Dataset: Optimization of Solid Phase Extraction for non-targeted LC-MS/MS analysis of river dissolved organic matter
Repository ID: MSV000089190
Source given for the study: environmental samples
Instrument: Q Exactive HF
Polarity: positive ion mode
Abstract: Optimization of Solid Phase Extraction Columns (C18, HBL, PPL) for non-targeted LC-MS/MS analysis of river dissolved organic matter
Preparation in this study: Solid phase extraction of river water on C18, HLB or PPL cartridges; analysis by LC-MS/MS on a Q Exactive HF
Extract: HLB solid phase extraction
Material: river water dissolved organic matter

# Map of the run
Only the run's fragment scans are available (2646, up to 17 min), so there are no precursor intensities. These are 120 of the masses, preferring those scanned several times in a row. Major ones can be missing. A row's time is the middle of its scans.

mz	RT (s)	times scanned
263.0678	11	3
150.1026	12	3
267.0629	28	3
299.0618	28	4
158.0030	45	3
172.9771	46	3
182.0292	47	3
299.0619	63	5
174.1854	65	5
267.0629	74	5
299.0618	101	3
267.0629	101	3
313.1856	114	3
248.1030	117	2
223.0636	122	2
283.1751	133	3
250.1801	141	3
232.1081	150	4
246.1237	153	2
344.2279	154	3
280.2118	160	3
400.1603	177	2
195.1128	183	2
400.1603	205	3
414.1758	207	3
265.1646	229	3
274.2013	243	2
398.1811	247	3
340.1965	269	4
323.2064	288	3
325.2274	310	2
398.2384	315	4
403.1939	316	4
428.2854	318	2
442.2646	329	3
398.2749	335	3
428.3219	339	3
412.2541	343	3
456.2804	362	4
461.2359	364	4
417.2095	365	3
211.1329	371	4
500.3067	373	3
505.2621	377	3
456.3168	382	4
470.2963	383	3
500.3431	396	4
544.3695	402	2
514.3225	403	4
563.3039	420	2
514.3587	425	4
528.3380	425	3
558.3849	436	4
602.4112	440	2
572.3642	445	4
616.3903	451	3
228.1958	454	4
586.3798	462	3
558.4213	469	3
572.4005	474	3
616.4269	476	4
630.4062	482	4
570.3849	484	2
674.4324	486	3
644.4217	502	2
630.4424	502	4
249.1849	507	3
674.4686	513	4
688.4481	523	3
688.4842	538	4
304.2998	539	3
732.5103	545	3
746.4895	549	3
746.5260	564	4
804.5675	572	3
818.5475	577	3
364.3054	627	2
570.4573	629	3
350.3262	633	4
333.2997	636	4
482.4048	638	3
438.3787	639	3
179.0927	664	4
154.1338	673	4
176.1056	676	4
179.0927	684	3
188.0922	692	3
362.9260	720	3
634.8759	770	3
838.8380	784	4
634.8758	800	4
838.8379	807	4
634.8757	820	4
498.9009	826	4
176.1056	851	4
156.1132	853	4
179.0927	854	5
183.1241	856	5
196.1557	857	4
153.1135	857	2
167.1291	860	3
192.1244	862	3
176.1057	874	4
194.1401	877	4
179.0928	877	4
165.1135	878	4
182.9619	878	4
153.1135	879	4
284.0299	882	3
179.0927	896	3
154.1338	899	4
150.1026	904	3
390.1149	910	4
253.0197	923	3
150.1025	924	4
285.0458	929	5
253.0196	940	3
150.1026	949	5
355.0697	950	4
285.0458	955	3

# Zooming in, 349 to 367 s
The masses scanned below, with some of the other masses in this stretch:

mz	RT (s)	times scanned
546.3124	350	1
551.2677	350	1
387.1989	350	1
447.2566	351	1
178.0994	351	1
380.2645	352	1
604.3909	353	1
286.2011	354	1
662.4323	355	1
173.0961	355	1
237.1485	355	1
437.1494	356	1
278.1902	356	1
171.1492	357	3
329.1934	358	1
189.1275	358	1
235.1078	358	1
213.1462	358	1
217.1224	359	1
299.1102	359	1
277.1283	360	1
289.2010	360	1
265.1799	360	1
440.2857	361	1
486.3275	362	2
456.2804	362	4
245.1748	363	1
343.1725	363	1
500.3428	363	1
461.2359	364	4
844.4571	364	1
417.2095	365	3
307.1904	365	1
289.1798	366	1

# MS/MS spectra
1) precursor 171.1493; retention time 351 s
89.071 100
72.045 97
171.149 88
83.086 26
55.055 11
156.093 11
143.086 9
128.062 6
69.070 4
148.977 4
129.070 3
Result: C9H19N2O+; most likely C9H18N2O as [M+H]+. No structure assigned. (p = 0.89).
Candidates for C9H18N2O [M+H]+, with the chance of each: 3-Cyclohexyl-1,1-dimethylurea, CN(C)C(=O)NC1CCCCC1: 0.23 | other: 0.77
Peak assignments: 55.055 C4H7+ | 69.070 C5H9+ | 72.045 C3H6NO+ | 83.086 C6H11+ | 89.071 C3H9N2O+ | 171.149 C9H19N2O+ precursor

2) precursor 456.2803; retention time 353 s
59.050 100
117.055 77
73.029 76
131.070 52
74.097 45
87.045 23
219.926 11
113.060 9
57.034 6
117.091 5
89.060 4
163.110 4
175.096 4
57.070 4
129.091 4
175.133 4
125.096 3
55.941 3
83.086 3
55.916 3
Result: Ion formula probably C20H42NO10+. (p = 0.83).
Peak assignments: 57.034 C3H5O+ | 59.050 C3H7O+ | 73.029 C3H5O2+ | 87.045 C4H7O2+ | 89.060 C4H9O2+ | 113.060 C6H9O2+ | 117.055 C5H9O3+ | 117.091 C6H13O2+ | 131.070 C6H11O3+

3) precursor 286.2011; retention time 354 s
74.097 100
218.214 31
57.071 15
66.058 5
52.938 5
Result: Ion formula probably C15H28NO4+. (p = 0.89).
Peak assignments: 57.071 C4H9+ | 74.097 C4H12N+

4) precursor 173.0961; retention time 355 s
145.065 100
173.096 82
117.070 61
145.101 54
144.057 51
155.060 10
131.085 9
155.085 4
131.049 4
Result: Composition C12H13O+; not identified further. (p = 1.00).
Peak assignments: 117.070 C9H9+ | 131.049 C9H7O+ | 131.085 C10H11+ | 144.057 C10H8O+• | 145.065 C10H9O+ | 145.101 C11H13+ | 155.085 C12H11+ | 173.096 C12H13O+ precursor

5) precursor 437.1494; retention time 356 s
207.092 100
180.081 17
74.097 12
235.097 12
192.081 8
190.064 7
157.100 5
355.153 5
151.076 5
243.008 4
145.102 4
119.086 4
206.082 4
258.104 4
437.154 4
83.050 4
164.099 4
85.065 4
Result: [M+H]+ of C22H21ClN6O2, probably Losartan carboxylic acid, CCCCc1nc(Cl)c(C(=O)O)n1Cc1ccc(-c2ccccc2-c2nn[nH]n2)cc1. (p = 0.81).
Candidates for C22H21ClN6O2 [M+H]+, with the chance of each: Losartan carboxylic acid, CCCCc1nc(Cl)c(C(=O)O)n1Cc1ccc(-c2ccccc2-c2nn[nH]n2)cc1: 0.81 | other: 0.19
Peak assignments: 74.097 C4H12N+ | 119.086 C9H11+ | 145.102 C11H13+ | 180.081 C13H10N+ | 190.064 C8H13ClNO2+ | 192.081 C14H10N+ | 207.092 C14H11N2+ | 235.097 C14H11N4+ (piece *Cc1ccc(-c2ccccc2-c2nn[nH]n2)cc1) | 258.104 C16H17ClN+ | 437.154 C22H22ClN6O2+ precursor

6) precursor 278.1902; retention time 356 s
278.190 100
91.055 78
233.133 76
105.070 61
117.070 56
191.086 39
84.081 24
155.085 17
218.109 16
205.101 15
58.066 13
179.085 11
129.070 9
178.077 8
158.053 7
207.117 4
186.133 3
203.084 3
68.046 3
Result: Composition C20H24N+; not identified further. (p = 1.00). Likely class: Dibenzocycloheptenes.
Peak assignments: 58.066 C3H8N+ | 84.081 C5H10N+ | 91.055 C7H7+ | 105.070 C8H9+ | 117.070 C9H9+ | 129.070 C10H9+ | 155.085 C12H11+ | 178.077 C14H10+• | 179.085 C14H11+ | 191.086 C15H11+ | 205.101 C16H13+ | 207.117 C16H15+ | 218.109 C17H14+• | 233.133 C18H17+ | 278.190 C20H24N+ precursor

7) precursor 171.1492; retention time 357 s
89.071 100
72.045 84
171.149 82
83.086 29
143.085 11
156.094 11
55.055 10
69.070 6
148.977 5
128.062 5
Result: [M+H]+ of C9H18N2O; best candidate, uncertain: 3-Cyclohexyl-1,1-dimethylurea, CN(C)C(=O)NC1CCCCC1. (p = 0.55).
Candidates for C9H18N2O [M+H]+, with the chance of each: 3-Cyclohexyl-1,1-dimethylurea, CN(C)C(=O)NC1CCCCC1: 0.55 | other: 0.45
Peak assignments: 55.055 C4H7+ | 69.070 C5H9+ | 72.045 C3H6NO+ | 83.086 C6H11+ | 89.071 C3H9N2O+ | 171.149 C9H19N2O+ precursor

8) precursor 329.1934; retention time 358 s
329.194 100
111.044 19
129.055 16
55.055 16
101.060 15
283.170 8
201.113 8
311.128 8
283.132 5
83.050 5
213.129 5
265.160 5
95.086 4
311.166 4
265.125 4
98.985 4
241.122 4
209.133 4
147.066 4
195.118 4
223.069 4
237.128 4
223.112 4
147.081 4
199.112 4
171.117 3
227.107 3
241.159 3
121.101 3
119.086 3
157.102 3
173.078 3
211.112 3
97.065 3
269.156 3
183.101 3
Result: Small ions: 171.117 C13H15+, 157.102 C12H13+, 147.066 C6H11O4+, 129.055 C6H9O3+, 121.101 C9H13+, 111.044 C6H7O2+, 101.060 C5H9O2+, 97.065 C6H9O+, 95.086 C7H11+.

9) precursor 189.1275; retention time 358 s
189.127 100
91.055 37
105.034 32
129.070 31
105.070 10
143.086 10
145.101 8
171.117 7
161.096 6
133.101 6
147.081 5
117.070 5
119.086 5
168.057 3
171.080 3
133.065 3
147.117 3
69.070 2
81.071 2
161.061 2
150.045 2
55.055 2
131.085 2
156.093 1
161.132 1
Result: Composition C13H17O+; not identified further. (p = 1.00).
Peak assignments: 55.055 C4H7+ | 69.070 C5H9+ | 81.071 C6H9+ | 91.055 C7H7+ | 105.034 C7H5O+ | 105.070 C8H9+ | 117.070 C9H9+ | 119.086 C9H11+ | 129.070 C10H9+ | 131.085 C10H11+ | 133.065 C9H9O+ | 133.101 C10H13+ | 143.086 C11H11+ | 145.101 C11H13+ | 147.081 C10H11O+ | 147.117 C11H15+ | 161.096 C11H13O+ | 171.117 C13H15+ | 189.127 C13H17O+ precursor

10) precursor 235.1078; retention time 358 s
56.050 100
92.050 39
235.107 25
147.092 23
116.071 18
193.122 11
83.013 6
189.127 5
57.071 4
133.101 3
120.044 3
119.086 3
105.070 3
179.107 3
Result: Composition C12H15N2O3+; not identified further. (p = 0.99).
Peak assignments: 56.050 C3H6N+ | 57.071 C4H9+ | 83.013 C4H3O2+ | 92.050 C6H6N+ | 116.071 C5H10NO2+ | 147.092 C9H11N2+ | 235.107 C12H15N2O3+ precursor

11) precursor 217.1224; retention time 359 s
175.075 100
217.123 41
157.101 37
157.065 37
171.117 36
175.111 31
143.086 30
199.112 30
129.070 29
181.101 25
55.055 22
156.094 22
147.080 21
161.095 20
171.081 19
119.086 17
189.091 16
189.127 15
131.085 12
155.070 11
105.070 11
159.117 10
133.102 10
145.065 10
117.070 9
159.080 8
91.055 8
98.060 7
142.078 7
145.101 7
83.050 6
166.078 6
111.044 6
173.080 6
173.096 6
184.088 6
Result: Composition C14H17O2+; not identified further. (p = 1.00).
Peak assignments: 55.055 C4H7+ | 83.050 C5H7O+ | 91.055 C7H7+ | 105.070 C8H9+ | 111.044 C6H7O2+ | 117.070 C9H9+ | 119.086 C9H11+ | 129.070 C10H9+ | 131.085 C10H11+ | 133.102 C10H13+ | 143.086 C11H11+ | 145.065 C10H9O+ | 145.101 C11H13+ | 147.080 C10H11O+ | 156.094 C12H12+• | 157.065 C11H9O+ | 157.101 C12H13+ | 159.080 C11H11O+ | 159.117 C12H15+ | 171.081 C12H11O+ | 171.117 C13H15+ | 173.096 C12H13O+ | 175.075 C11H11O2+ | 175.111 C12H15O+ | 181.101 C14H13+ | 189.091 C12H13O2+ | 189.127 C13H17O+ | 199.112 C14H15O+ | 217.123 C14H17O2+ precursor

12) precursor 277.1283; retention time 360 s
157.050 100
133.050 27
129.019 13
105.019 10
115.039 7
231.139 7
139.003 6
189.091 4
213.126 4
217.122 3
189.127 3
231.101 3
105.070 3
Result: [M+H]+ of C12H20O7; best candidate, uncertain: Triethyl citrate, CCOC(=O)CC(O)(CC(=O)OCC)C(=O)OCC. (p = 0.62).
Candidates for C12H20O7 [M+H]+, with the chance of each: Triethyl citrate, CCOC(=O)CC(O)(CC(=O)OCC)C(=O)OCC: 0.62 | other: 0.38
Peak assignments: 105.019 C3H5O4+ | 115.039 C5H7O3+ | 129.019 C5H5O4+ | 133.050 C5H9O4+ | 157.050 C7H9O4+

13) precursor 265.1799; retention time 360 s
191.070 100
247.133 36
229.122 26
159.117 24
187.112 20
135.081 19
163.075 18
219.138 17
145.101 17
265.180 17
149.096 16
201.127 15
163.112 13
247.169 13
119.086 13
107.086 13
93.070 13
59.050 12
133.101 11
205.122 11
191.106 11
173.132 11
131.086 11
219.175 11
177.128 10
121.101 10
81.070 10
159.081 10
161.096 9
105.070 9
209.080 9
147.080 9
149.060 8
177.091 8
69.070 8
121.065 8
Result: Ion formula probably C16H25O3+. This spectrum alone may not be enough to confirm it. (p = 0.58).
Peak assignments: 59.050 C3H7O+ | 69.070 C5H9+ | 81.070 C6H9+ | 93.070 C7H9+ | 105.070 C8H9+ | 107.086 C8H11+ | 119.086 C9H11+ | 121.065 C8H9O+ | 121.101 C9H13+ | 131.086 C10H11+ | 133.101 C10H13+ | 135.081 C9H11O+ | 145.101 C11H13+ | 147.080 C10H11O+ | 149.060 C9H9O2+ | 149.096 C10H13O+ | 159.117 C12H15+ | 161.096 C11H13O+ | 163.075 C10H11O2+ | 163.112 C11H15O+ | 173.132 C13H17+ | 177.091 C11H13O2+ | 177.128 C12H17O+ | 187.112 C13H15O+ | 191.106 C12H15O2+ | 201.127 C14H17O+ | 205.122 C13H17O2+ | 219.138 C14H19O2+ | 219.175 C15H23O+ | 247.169 C16H23O2+ | 265.180 C16H25O3+ precursor

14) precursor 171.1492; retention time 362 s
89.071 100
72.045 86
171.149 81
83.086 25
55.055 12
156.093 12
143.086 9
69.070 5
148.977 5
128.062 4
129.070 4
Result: C9H19N2O+; most likely C9H18N2O as [M+H]+. No structure assigned. (p = 0.89).
Candidates for C9H18N2O [M+H]+, with the chance of each: 3-Cyclohexyl-1,1-dimethylurea, CN(C)C(=O)NC1CCCCC1: 0.23 | other: 0.77
Peak assignments: 55.055 C4H7+ | 69.070 C5H9+ | 72.045 C3H6NO+ | 83.086 C6H11+ | 89.071 C3H9N2O+ | 171.149 C9H19N2O+ precursor

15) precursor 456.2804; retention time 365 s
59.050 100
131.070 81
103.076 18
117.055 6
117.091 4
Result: C20H42NO10+; most likely C20H38O10 as [M+NH4]+. No structure assigned. (p = 0.95).
Peak assignments: 59.050 C3H7O+ | 103.076 C5H11O2+ | 117.055 C5H9O3+ | 117.091 C6H13O2+ | 131.070 C6H11O3+

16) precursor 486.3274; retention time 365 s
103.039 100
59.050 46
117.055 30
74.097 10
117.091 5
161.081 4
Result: C22H48NO10+; most likely C22H44O10 as [M+NH4]+. No structure assigned. (p = 0.89). Likely class: Carboxylic acids and derivatives.
Candidates for C22H44O10 [M+NH4]+, with the chance of each: COCCOCCOCCOCCOCCOCCOCCOCCC(=O)OC(C)(C)C: 0.22 | CCOCCOCCOCCOCCOCCOCCOCCOCC(=O)OC(C)(C)C: 0.07 | COCCOCCCOCCOCCOCCOCCOCCOCC(=O)OC(C)(C)C (in silico): 0.03 | other: 0.68
Peak assignments: 59.050 C3H7O+ | 103.039 C4H7O3+ | 117.055 C5H9O3+ | 117.091 C6H13O2+ | 161.081 C7H13O4+

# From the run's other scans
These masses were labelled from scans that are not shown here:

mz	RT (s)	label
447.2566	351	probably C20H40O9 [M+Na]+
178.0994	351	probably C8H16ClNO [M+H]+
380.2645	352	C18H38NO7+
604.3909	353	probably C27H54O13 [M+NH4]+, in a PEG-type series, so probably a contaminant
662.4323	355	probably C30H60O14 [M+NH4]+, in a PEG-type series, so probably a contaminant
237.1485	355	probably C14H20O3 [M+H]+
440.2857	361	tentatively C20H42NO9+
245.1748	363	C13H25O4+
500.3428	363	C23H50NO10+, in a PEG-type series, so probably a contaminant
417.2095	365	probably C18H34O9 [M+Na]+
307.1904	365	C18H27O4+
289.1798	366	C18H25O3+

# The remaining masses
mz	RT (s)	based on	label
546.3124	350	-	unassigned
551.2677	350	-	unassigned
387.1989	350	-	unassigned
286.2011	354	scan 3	tentatively C15H28NO4+
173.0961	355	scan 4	C12H13O+
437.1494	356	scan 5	likely Losartan carboxylic acid, C22H21ClN6O2 [M+H]+
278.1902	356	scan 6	C20H24N+
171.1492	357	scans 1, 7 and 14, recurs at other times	tentatively 3-Cyclohexyl-1,1-dimethylurea, C9H18N2O [M+H]+ (perhaps background, or a peak's tail)
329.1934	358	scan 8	unassigned
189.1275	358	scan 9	C13H17O+
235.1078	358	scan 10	C12H15N2O3+
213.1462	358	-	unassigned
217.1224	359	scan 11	C14H17O2+
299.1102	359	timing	probably [M+Na]+ of the molecule that gives 277.1283 (tentatively Triethyl citrate), usually a lab contaminant
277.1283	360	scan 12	tentatively Triethyl citrate, C12H20O7 [M+H]+, usually a lab contaminant
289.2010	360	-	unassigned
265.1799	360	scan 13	tentatively C16H25O3+
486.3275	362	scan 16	probably C22H44O10 [M+NH4]+, in a PEG-type series, so probably a contaminant
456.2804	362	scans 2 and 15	probably C20H38O10 [M+NH4]+, in a PEG-type series, so probably a contaminant
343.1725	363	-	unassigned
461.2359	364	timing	probably [M+Na]+ of the molecule that gives 456.2804 (C20H38O10), in a PEG-type series, so probably a contaminant
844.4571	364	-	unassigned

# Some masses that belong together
- At 360 s, 2 masses probably come from one molecule, tentatively Triethyl citrate (C12H20O7), usually a lab contaminant: 277.1283 [M+H]+ and 299.1102 [M+Na]+.
- At 362 s, 2 masses probably come from one molecule, C20H38O10, in a PEG-type series, so probably a contaminant: 456.2804 [M+NH4]+ and 461.2359 [M+Na]+.